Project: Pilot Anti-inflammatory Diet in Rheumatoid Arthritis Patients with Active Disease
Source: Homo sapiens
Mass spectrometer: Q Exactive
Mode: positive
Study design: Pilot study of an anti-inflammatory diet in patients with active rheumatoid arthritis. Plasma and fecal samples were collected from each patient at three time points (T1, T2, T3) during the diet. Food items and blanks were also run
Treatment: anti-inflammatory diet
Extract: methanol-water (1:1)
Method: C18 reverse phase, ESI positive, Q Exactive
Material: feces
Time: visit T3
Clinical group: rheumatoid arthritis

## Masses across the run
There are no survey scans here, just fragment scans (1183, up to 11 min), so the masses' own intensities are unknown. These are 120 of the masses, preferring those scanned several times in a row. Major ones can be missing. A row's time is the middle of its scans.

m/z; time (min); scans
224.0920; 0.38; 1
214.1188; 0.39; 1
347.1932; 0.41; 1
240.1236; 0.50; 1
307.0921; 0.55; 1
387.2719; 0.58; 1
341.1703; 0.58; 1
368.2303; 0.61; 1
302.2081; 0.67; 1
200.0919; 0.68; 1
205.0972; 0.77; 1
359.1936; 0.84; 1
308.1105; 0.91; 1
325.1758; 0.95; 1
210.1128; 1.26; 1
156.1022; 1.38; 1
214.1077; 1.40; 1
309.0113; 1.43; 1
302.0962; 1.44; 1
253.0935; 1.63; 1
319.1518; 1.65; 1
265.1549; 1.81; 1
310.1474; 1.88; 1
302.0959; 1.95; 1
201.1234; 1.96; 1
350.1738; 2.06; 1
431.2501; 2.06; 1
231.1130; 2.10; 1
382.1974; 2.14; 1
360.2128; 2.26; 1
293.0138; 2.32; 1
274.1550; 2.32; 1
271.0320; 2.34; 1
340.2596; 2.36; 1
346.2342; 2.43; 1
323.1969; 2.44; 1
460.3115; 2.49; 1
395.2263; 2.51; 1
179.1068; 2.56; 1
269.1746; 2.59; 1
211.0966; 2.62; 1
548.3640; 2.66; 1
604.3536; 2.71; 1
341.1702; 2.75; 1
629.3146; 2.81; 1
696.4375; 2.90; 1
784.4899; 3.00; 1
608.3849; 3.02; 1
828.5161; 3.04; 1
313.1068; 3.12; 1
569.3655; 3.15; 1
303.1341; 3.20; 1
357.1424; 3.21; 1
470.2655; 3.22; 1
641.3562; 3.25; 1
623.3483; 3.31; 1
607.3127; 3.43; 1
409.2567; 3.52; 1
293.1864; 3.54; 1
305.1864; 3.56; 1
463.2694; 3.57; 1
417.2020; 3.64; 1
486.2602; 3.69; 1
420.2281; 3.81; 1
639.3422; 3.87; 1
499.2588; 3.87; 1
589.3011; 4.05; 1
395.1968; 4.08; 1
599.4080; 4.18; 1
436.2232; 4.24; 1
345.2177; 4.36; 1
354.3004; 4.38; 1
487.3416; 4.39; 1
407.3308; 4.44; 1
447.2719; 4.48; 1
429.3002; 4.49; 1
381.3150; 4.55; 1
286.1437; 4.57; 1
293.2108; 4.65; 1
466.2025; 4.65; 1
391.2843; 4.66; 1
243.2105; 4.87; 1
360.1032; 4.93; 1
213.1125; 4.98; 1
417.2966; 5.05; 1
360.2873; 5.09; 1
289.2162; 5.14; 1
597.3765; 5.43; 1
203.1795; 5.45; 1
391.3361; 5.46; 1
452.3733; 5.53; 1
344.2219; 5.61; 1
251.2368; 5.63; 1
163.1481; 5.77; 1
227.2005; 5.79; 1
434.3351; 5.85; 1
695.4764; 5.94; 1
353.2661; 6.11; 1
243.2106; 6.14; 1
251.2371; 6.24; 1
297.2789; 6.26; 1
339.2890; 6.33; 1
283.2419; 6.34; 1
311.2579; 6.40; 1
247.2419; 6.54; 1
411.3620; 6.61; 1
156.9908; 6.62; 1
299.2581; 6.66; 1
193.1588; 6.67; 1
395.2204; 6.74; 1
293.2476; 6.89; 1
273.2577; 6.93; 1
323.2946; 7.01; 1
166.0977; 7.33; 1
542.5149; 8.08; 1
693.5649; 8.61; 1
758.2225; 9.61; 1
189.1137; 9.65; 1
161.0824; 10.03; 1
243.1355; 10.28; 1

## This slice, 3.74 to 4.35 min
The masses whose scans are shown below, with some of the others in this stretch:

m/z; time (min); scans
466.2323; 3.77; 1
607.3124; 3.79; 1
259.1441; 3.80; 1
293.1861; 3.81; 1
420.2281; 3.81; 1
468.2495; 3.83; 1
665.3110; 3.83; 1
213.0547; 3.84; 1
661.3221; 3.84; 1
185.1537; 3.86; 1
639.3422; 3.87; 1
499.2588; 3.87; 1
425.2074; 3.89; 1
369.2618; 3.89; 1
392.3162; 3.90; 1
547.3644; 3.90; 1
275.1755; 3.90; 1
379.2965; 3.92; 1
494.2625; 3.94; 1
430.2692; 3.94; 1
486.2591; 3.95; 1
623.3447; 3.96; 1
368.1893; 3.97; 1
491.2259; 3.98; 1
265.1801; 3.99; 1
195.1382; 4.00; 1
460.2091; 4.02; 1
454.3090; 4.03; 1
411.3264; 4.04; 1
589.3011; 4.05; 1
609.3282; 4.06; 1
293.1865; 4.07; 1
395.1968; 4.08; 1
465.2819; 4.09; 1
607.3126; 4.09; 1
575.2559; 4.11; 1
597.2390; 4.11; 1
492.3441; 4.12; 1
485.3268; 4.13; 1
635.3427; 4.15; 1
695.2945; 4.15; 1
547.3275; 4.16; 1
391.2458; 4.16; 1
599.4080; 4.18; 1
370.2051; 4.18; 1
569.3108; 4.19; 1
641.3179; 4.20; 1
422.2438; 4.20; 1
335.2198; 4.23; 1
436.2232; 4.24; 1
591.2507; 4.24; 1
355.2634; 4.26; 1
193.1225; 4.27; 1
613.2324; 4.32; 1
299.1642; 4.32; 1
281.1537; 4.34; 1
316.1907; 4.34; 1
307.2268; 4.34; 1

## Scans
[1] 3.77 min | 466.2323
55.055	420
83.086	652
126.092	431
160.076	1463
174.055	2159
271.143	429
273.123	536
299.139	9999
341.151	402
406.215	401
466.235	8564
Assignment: Ion formula C26H32N3O5+; adduct and structure open. Estimated probability 0.93.
Fragment ions: 466.235 C26H32N3O5+ precursor | 406.215 C24H28N3O3+ | 341.151 C19H21N2O4+ | 299.139 C17H19N2O3+ | 273.123 C15H17N2O3+ | 174.055 C10H8NO2+ | 160.076 C10H10NO+ | 126.092 C7H12NO+ | 83.086 C6H11+ | 55.055 C4H7+

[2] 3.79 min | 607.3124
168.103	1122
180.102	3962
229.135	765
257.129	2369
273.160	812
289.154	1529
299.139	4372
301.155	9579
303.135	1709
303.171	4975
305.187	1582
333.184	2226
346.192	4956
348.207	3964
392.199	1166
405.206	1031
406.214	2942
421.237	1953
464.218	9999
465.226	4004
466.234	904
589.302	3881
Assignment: C33H43N4O7+; most likely C33H42N4O7 as [M+H]+. No structure assigned. Estimated probability 0.91.
Fragment ions: 589.302 C33H41N4O6+ | 466.234 C26H32N3O5+ | 465.226 C26H31N3O5+• | 464.218 C26H30N3O5+ | 421.237 C25H31N3O3+• | 406.214 C24H28N3O3+ | 392.199 C23H26N3O3+ | 348.207 C22H26N3O+ | 346.192 C22H24N3O+ | 333.184 C21H23N3O+• | 305.187 C17H25N2O3+ | 303.171 C17H23N2O3+ | 303.135 C16H19N2O4+ | 301.155 C17H21N2O3+ | 299.139 C17H19N2O3+ | 273.160 C16H21N2O2+ | 257.129 C15H17N2O2+ | 229.135 C14H17N2O+ | 180.102 C10H14NO2+ | 168.103 C9H14NO2+

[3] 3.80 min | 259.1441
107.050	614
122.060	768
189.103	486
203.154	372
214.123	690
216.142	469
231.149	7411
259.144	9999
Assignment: Ion formula C15H19N2O2+; adduct and structure open. Estimated probability 1.00.
Fragment ions: 259.144 C15H19N2O2+ precursor | 231.149 C14H19N2O+ | 214.123 C14H16NO+ | 203.154 C13H19N2+ | 189.103 C11H13N2O+ | 122.060 C7H8NO+ | 107.050 C7H7O+

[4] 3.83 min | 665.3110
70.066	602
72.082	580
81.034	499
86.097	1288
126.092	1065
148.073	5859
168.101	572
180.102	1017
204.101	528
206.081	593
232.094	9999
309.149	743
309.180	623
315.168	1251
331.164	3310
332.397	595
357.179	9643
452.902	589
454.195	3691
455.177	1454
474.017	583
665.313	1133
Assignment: Fragments with one fitting formula: 126.092 C7H12NO+, 86.097 C5H12N+, 70.066 C4H8N+.

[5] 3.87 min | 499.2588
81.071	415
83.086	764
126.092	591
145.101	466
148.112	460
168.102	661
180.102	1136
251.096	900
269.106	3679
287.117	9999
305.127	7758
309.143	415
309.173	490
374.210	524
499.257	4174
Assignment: Fragments with one fitting formula: 126.092 C7H12NO+, 83.086 C6H11+.

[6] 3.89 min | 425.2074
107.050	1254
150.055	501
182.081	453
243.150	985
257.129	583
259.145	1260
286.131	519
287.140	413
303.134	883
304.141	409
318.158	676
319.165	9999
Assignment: C24H29N2O5+; most likely C24H28N2O5 as [M+H]+. No structure assigned. Estimated probability 0.83.
Fragment ions: 319.165 C17H23N2O4+ | 303.134 C16H19N2O4+ | 287.140 C16H19N2O3+ | 259.145 C15H19N2O2+ | 257.129 C15H17N2O2+ | 243.150 C15H19N2O+ | 182.081 C9H12NO3+ | 150.055 C8H8NO2+ | 107.050 C7H7O+

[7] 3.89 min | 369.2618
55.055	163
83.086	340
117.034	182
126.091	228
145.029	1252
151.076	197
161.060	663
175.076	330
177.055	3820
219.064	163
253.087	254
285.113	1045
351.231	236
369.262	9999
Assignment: Fragments with one fitting formula: 126.091 C7H12NO+, 83.086 C6H11+.

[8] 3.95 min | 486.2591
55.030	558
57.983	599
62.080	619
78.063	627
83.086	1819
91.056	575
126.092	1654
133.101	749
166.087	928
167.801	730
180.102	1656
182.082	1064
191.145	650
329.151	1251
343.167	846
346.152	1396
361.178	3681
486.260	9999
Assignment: Best ion formula, uncertain: C26H36N3O6+. A better scan would help confirm this. Estimated probability 0.69.
Fragment ions: 486.260 C26H36N3O6+ precursor | 343.167 C19H23N2O4+ | 329.151 C18H21N2O4+ | 182.082 C9H12NO3+ | 180.102 C10H14NO2+ | 166.087 C9H12NO2+ | 133.101 C10H13+ | 126.092 C7H12NO+ | 83.086 C6H11+ | 55.030 C2H3N2+

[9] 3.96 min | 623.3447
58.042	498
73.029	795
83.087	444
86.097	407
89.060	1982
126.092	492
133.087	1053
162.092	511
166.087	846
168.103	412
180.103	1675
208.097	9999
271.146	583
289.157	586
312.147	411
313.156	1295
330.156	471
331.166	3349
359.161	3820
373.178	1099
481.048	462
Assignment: Fragments with one fitting formula: 166.087 C9H12NO2+, 133.087 C6H13O3+, 89.060 C4H9O2+.

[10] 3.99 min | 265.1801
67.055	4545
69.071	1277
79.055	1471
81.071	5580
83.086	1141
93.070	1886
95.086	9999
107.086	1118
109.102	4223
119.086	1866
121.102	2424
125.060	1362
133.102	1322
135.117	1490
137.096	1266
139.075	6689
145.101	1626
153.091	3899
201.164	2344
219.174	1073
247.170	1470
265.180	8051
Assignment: Ion formula C16H25O3+; adduct and structure open. Estimated probability 1.00.
Fragment ions: 265.180 C16H25O3+ precursor | 247.170 C16H23O2+ | 219.174 C15H23O+ | 201.164 C15H21+ | 153.091 C9H13O2+ | 145.101 C11H13+ | 139.075 C8H11O2+ | 137.096 C9H13O+ | 135.117 C10H15+ | 133.102 C10H13+ | 125.060 C7H9O2+ | 121.102 C9H13+ | 119.086 C9H11+ | 109.102 C8H13+ | 107.086 C8H11+ | 95.086 C7H11+ | 93.070 C7H9+ | 83.086 C6H11+ | 81.071 C6H9+ | 79.055 C6H7+ | 69.071 C5H9+ | 67.055 C5H7+

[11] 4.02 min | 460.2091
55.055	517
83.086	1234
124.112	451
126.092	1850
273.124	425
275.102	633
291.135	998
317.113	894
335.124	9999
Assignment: Fragments with one fitting formula: 126.092 C7H12NO+, 83.086 C6H11+.

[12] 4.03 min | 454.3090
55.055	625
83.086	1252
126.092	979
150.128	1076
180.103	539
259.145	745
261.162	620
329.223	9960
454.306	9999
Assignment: Fragments with one fitting formula: 150.128 C10H16N+, 126.092 C7H12NO+, 83.086 C6H11+.

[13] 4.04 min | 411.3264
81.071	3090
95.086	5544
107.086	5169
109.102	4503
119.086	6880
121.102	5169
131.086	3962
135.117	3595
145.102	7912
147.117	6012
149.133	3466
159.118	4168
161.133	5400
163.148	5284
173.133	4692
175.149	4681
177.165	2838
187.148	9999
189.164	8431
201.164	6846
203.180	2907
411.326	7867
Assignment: Ion formula C28H43O2+; adduct and structure open. Estimated probability 1.00.
Fragment ions: 411.326 C28H43O2+ precursor | 203.180 C15H23+ | 201.164 C15H21+ | 189.164 C14H21+ | 187.148 C14H19+ | 177.165 C13H21+ | 175.149 C13H19+ | 173.133 C13H17+ | 163.148 C12H19+ | 161.133 C12H17+ | 159.118 C12H15+ | 149.133 C11H17+ | 147.117 C11H15+ | 145.102 C11H13+ | 135.117 C10H15+ | 131.086 C10H11+ | 121.102 C9H13+ | 119.086 C9H11+ | 109.102 C8H13+ | 107.086 C8H11+ | 95.086 C7H11+ | 81.071 C6H9+

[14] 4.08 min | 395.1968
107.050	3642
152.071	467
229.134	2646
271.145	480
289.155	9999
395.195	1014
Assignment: C23H27N2O4+; most likely C23H26N2O4 as [M+H]+. No structure assigned. Estimated probability 0.97.
Fragment ions: 395.195 C23H27N2O4+ precursor | 289.155 C16H21N2O3+ | 271.145 C16H19N2O2+ | 229.134 C14H17N2O+ | 152.071 C8H10NO2+ | 107.050 C7H7O+

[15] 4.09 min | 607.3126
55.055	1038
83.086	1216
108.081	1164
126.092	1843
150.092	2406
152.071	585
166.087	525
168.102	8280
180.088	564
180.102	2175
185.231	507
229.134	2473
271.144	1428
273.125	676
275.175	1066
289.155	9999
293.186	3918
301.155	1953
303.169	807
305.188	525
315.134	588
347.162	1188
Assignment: C33H43N4O7+; most likely C33H42N4O7 as [M+H]+. No structure assigned. Estimated probability 0.76.
Structure candidates for C33H42N4O7 [M+H]+, most likely first: CC=C1C(=O)NC(Cc2[nH]c(Cc3[nH]c(C=C4NC(=O)C(C)C4CC)c(C)c3CCC(=O)O)c(CCC(=O)O)c2C)C1=CO 0.09 | C=CC1=C(C)C(Cc2[nH]c(Cc3[nH]c(CC4NC(=O)C(C)=C4C(C)O)c(C)c3CCC(=O)O)c(CCC(=O)O)c2C)NC1=O (in silico) 0.04 | C=CC1=C(C)C(Cc2[nH]c(Cc3[nH]c(CC4NC(=O)C(C)=C4CCO)c(C)c3CCC(=O)O)c(CCC(=O)O)c2C)NC1=O (in silico) 0.03 | none of these 0.84
Fragment ions: 347.162 C18H23N2O5+ | 315.134 C17H19N2O4+ | 305.188 C17H25N2O3+ | 301.155 C17H21N2O3+ | 293.186 C16H25N2O3+ | 289.155 C16H21N2O3+ | 273.125 C15H17N2O3+ | 271.144 C16H19N2O2+ | 229.134 C14H17N2O+ | 180.102 C10H14NO2+ | 168.102 C9H14NO2+ | 166.087 C9H12NO2+ | 152.071 C8H10NO2+ | 150.092 C9H12NO+ | 126.092 C7H12NO+ | 108.081 C7H10N+ | 83.086 C6H11+ | 55.055 C4H7+

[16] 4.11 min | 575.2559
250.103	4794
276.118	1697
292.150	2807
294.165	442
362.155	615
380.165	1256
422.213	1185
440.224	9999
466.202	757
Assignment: [M+H]+ of C33H35FN2O6. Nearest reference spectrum para-Hydroxyatorvastatin, CC(C)c1c(C(=O)Nc2ccc(O)cc2)c(-c2ccccc2)c(-c2ccc(F)cc2)n1CCC(O)CC(O)CC(=O)O; the fit is partial, so an isomer is as likely. The isomer ortho-Hydroxyatorvastatin (CC(C)c1c(C(=O)Nc2ccccc2O)c(-c2ccccc2)c(-c2ccc(F)cc2)n1CCC(O)CC(O)CC(=O)O) fits about as well.
Fragment ions: 294.165 C20H21FN+ | 292.150 C20H19FN+ | 276.118 C19H15FN+ | 250.103 C17H13FN+

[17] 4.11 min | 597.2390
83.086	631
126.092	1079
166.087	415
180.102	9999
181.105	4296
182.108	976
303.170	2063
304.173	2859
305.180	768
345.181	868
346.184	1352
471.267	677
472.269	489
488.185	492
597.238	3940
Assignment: Appears at about the same time as scan 16, and together they fit one molecule, C33H35FN2O6, as [M+H]+ there and [M+Na]+ here. Likely para-Hydroxyatorvastatin, CC(C)c1c(C(=O)Nc2ccc(O)cc2)c(-c2ccccc2)c(-c2ccc(F)cc2)n1CCC(O)CC(O)CC(=O)O or a close isomer (C33H35FN2O6, [M+Na]+). Estimated probability 0.79. Likely class: Pyrroles. This ion alone may not settle the call.
Fragment ions: 597.238 C33H35FN2NaO6+ precursor | 471.267 C30H35N2O3+ | 346.184 C23H23FN2+• | 180.102 C10H14NO2+ | 126.092 C7H12NO+ | 83.086 C6H11+

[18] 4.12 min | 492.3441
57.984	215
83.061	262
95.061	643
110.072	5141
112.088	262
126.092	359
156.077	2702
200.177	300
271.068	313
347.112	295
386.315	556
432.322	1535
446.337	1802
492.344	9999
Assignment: Ion formula C27H46N3O5+; adduct and structure open. Estimated probability 0.99. Likely class: Carboxylic acids and derivatives.
Fragment ions: 492.344 C27H46N3O5+ precursor | 446.337 C26H44N3O3+ | 432.322 C25H42N3O3+ | 156.077 C6H10N3O2+ | 126.092 C7H12NO+ | 110.072 C5H8N3+ | 95.061 C5H7N2+ | 83.061 C4H7N2+

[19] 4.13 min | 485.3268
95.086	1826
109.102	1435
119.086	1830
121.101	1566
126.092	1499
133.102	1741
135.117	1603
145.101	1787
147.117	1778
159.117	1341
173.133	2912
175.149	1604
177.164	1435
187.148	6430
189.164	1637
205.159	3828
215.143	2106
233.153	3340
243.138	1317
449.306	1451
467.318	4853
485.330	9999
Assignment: Neutral losses: H2O to 467.318, 2 H2O to 449.306. Fragments with one fitting formula: 173.133 C13H17+, 159.117 C12H15+, 147.117 C11H15+, 145.101 C11H13+, 135.117 C10H15+, 133.102 C10H13+, 126.092 C7H12NO+, 121.101 C9H13+, 119.086 C9H11+, 109.102 C8H13+, 95.086 C7H11+.

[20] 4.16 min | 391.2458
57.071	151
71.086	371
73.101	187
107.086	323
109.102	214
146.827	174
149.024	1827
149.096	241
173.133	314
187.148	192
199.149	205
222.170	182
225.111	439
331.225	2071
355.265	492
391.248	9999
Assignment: C21H36NaO5+; most likely C21H36O5 as [M+Na]+. No structure assigned. Estimated probability 0.94.
Structure candidates for C21H36O5 [M+Na]+, most likely first: 1,2r-diacetoxy-4r-hydroxy-n-heptadeca-16-yne, C#CCCCCCCCCCCCC(O)CC(COC(C)=O)OC(C)=O 0.07 | 1,4r-diacetoxy-2r-hydroxy-n-heptadec-16-yne, C#CCCCCCCCCCCCC(CC(O)COC(C)=O)OC(C)=O 0.06 | [(2R,4R)-2-acetyloxy-1-hydroxyheptadec-16-yn-4-yl] acetate, C#CCCCCCCCCCCCC(CC(CO)OC(C)=O)OC(C)=O 0.05 | none of these 0.82
Fragment ions: 391.248 C21H36NaO5+ precursor | 331.225 C19H32NaO3+ | 225.111 C10H18NaO4+ | 199.149 C15H19+ | 187.148 C14H19+ | 173.133 C13H17+ | 149.096 C10H13O+ | 149.024 C8H5O3+ | 109.102 C8H13+ | 107.086 C8H11+ | 73.101 C5H13+ | 71.086 C5H11+ | 57.071 C4H9+

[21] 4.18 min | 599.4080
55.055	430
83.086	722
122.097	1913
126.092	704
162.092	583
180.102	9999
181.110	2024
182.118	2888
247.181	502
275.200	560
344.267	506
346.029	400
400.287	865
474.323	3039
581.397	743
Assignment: Fragments with one fitting formula: 126.092 C7H12NO+, 122.097 C8H12N+, 83.086 C6H11+.

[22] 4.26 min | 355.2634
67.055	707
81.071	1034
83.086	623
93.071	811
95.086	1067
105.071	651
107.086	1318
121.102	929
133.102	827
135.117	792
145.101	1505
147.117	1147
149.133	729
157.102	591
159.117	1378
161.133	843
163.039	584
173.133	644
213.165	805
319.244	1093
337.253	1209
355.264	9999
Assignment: C24H35O2+; most likely C24H38O4 as [M+H-2H2O]+. No structure assigned. Estimated probability 0.85.
Structure candidates for C24H38O4 [M+H-2H2O]+, most likely first: 3a,7k-chenodeoxy-cholic-acid, CC(CCC(=O)O)C1CCC2C3C(=O)CC4CC(O)CCC4(C)C3CCC12C 0.18 | Apocholic acid, CC(CCC(=O)O)C1CCC2=C3CCC4CC(O)CCC4(C)C3CC(O)C21C 0.15 | CC(CCC(=O)O)C1CCC2C3CC(=O)C4CC(O)CCC4(C)C3CCC12C 0.15 | CC(CCC(=O)O)C1CCC2C3CC=C4CC(O)CCC4(C)C3C(O)CC12C 0.04 | none of these 0.48
Fragment ions: 355.264 C24H35O2+ precursor | 337.253 C24H33O+ | 319.244 C24H31+ | 213.165 C16H21+ | 173.133 C13H17+ | 161.133 C12H17+ | 159.117 C12H15+ | 157.102 C12H13+ | 149.133 C11H17+ | 147.117 C11H15+ | 145.101 C11H13+ | 135.117 C10H15+ | 133.102 C10H13+ | 121.102 C9H13+ | 107.086 C8H11+ | 105.071 C8H9+ | 95.086 C7H11+ | 93.071 C7H9+ | 83.086 C6H11+ | 81.071 C6H9+ | 67.055 C5H7+

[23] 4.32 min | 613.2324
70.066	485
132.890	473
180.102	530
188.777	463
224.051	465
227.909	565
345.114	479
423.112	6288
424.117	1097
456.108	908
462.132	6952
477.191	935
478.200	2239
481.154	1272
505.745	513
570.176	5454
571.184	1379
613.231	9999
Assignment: C33H35FN2NaO7+; most likely C33H35FN2O7 as [M+Na]+. No structure assigned. This ion alone may not settle the call. Estimated probability 0.87.
Fragment ions: 613.231 C33H35FN2NaO7+ precursor | 423.112 C24H17FN2NaO3+ | 224.051 C14H7FNO+ | 180.102 C10H14NO2+ | 70.066 C4H8N+

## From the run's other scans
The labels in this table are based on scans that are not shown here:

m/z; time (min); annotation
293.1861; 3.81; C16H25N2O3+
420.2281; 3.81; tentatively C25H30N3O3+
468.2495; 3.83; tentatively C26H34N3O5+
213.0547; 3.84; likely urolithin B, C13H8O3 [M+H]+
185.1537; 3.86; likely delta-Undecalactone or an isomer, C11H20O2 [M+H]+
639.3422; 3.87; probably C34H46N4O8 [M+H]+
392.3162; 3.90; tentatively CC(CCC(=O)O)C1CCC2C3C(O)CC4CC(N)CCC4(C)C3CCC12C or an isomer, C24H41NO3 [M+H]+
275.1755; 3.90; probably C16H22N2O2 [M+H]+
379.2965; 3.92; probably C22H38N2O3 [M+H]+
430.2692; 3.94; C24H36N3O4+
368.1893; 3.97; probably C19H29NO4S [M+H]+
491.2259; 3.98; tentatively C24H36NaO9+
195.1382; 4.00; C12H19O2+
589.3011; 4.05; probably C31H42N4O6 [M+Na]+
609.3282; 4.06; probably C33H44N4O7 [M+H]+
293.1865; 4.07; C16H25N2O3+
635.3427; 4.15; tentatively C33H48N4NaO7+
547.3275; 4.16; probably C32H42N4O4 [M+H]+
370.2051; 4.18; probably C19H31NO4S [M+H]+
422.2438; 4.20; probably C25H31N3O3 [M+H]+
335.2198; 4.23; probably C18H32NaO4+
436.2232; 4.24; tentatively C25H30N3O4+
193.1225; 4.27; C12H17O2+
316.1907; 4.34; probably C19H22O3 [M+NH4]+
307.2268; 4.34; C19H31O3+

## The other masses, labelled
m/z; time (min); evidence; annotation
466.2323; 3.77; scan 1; C26H32N3O5+
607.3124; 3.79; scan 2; probably C33H42N4O7 [M+H]+
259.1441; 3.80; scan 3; C15H19N2O2+
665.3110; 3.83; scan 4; no label
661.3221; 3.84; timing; probably [M+Na]+ of the molecule that gives 639.3422 (C34H46N4O8)
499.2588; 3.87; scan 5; no label
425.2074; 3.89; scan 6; probably C24H28N2O5 [M+H]+
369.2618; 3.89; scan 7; no label
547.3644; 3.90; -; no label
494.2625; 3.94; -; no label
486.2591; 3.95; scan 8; tentatively C26H36N3O6+
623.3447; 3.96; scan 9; no label
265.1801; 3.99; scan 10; C16H25O3+
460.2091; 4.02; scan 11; no label
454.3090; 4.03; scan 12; no label
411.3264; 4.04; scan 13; C28H43O2+
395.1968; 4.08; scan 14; probably C23H26N2O4 [M+H]+
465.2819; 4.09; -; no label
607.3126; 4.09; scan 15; probably C33H42N4O7 [M+H]+
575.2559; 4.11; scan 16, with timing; probably [M+H]+ of the molecule that gives 597.2390 (likely para-Hydroxyatorvastatin or an isomer)
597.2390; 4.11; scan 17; likely para-Hydroxyatorvastatin or an isomer, C33H35FN2O6 [M+Na]+
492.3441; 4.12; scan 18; C27H46N3O5+
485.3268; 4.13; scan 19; no label
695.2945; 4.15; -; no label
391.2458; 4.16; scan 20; probably C21H36O5 [M+Na]+
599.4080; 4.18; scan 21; no label
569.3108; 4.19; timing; probably [M+Na]+ of the molecule that gives 547.3275 (C32H42N4O4)
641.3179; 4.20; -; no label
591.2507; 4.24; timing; probably [M+H]+ of the molecule that gives 613.2324 (C33H35FN2O7)
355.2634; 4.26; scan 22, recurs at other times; probably C24H38O4 [M+H-2H2O]+ (perhaps background, or a peak's tail)
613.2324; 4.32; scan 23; probably C33H35FN2O7 [M+Na]+
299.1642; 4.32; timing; probably [M+H]+ of the molecule that gives 316.1907 (C19H22O3)
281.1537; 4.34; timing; probably [M+H-H2O]+ of the molecule that gives 316.1907 (C19H22O3)

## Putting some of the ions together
- At 3.87 min, 2 masses probably come from one molecule, C34H46N4O8: 639.3422 [M+H]+ and 661.3221 [M+Na]+.
- At 4.11 min, 2 masses probably come from one molecule, likely para-Hydroxyatorvastatin or an isomer (C33H35FN2O6): 597.2390 [M+Na]+ and 575.2559 [M+H]+.
- At 4.16 min, 2 masses probably come from one molecule, C32H42N4O4: 547.3275 [M+H]+ and 569.3108 [M+Na]+.
- At 4.32 min, 2 masses probably come from one molecule, C33H35FN2O7: 613.2324 [M+Na]+ and 591.2507 [M+H]+.
- At 4.34 min, 3 masses probably come from one molecule, C19H22O3: 316.1907 [M+NH4]+, 299.1642 [M+H]+ and 281.1537 [M+H-H2O]+.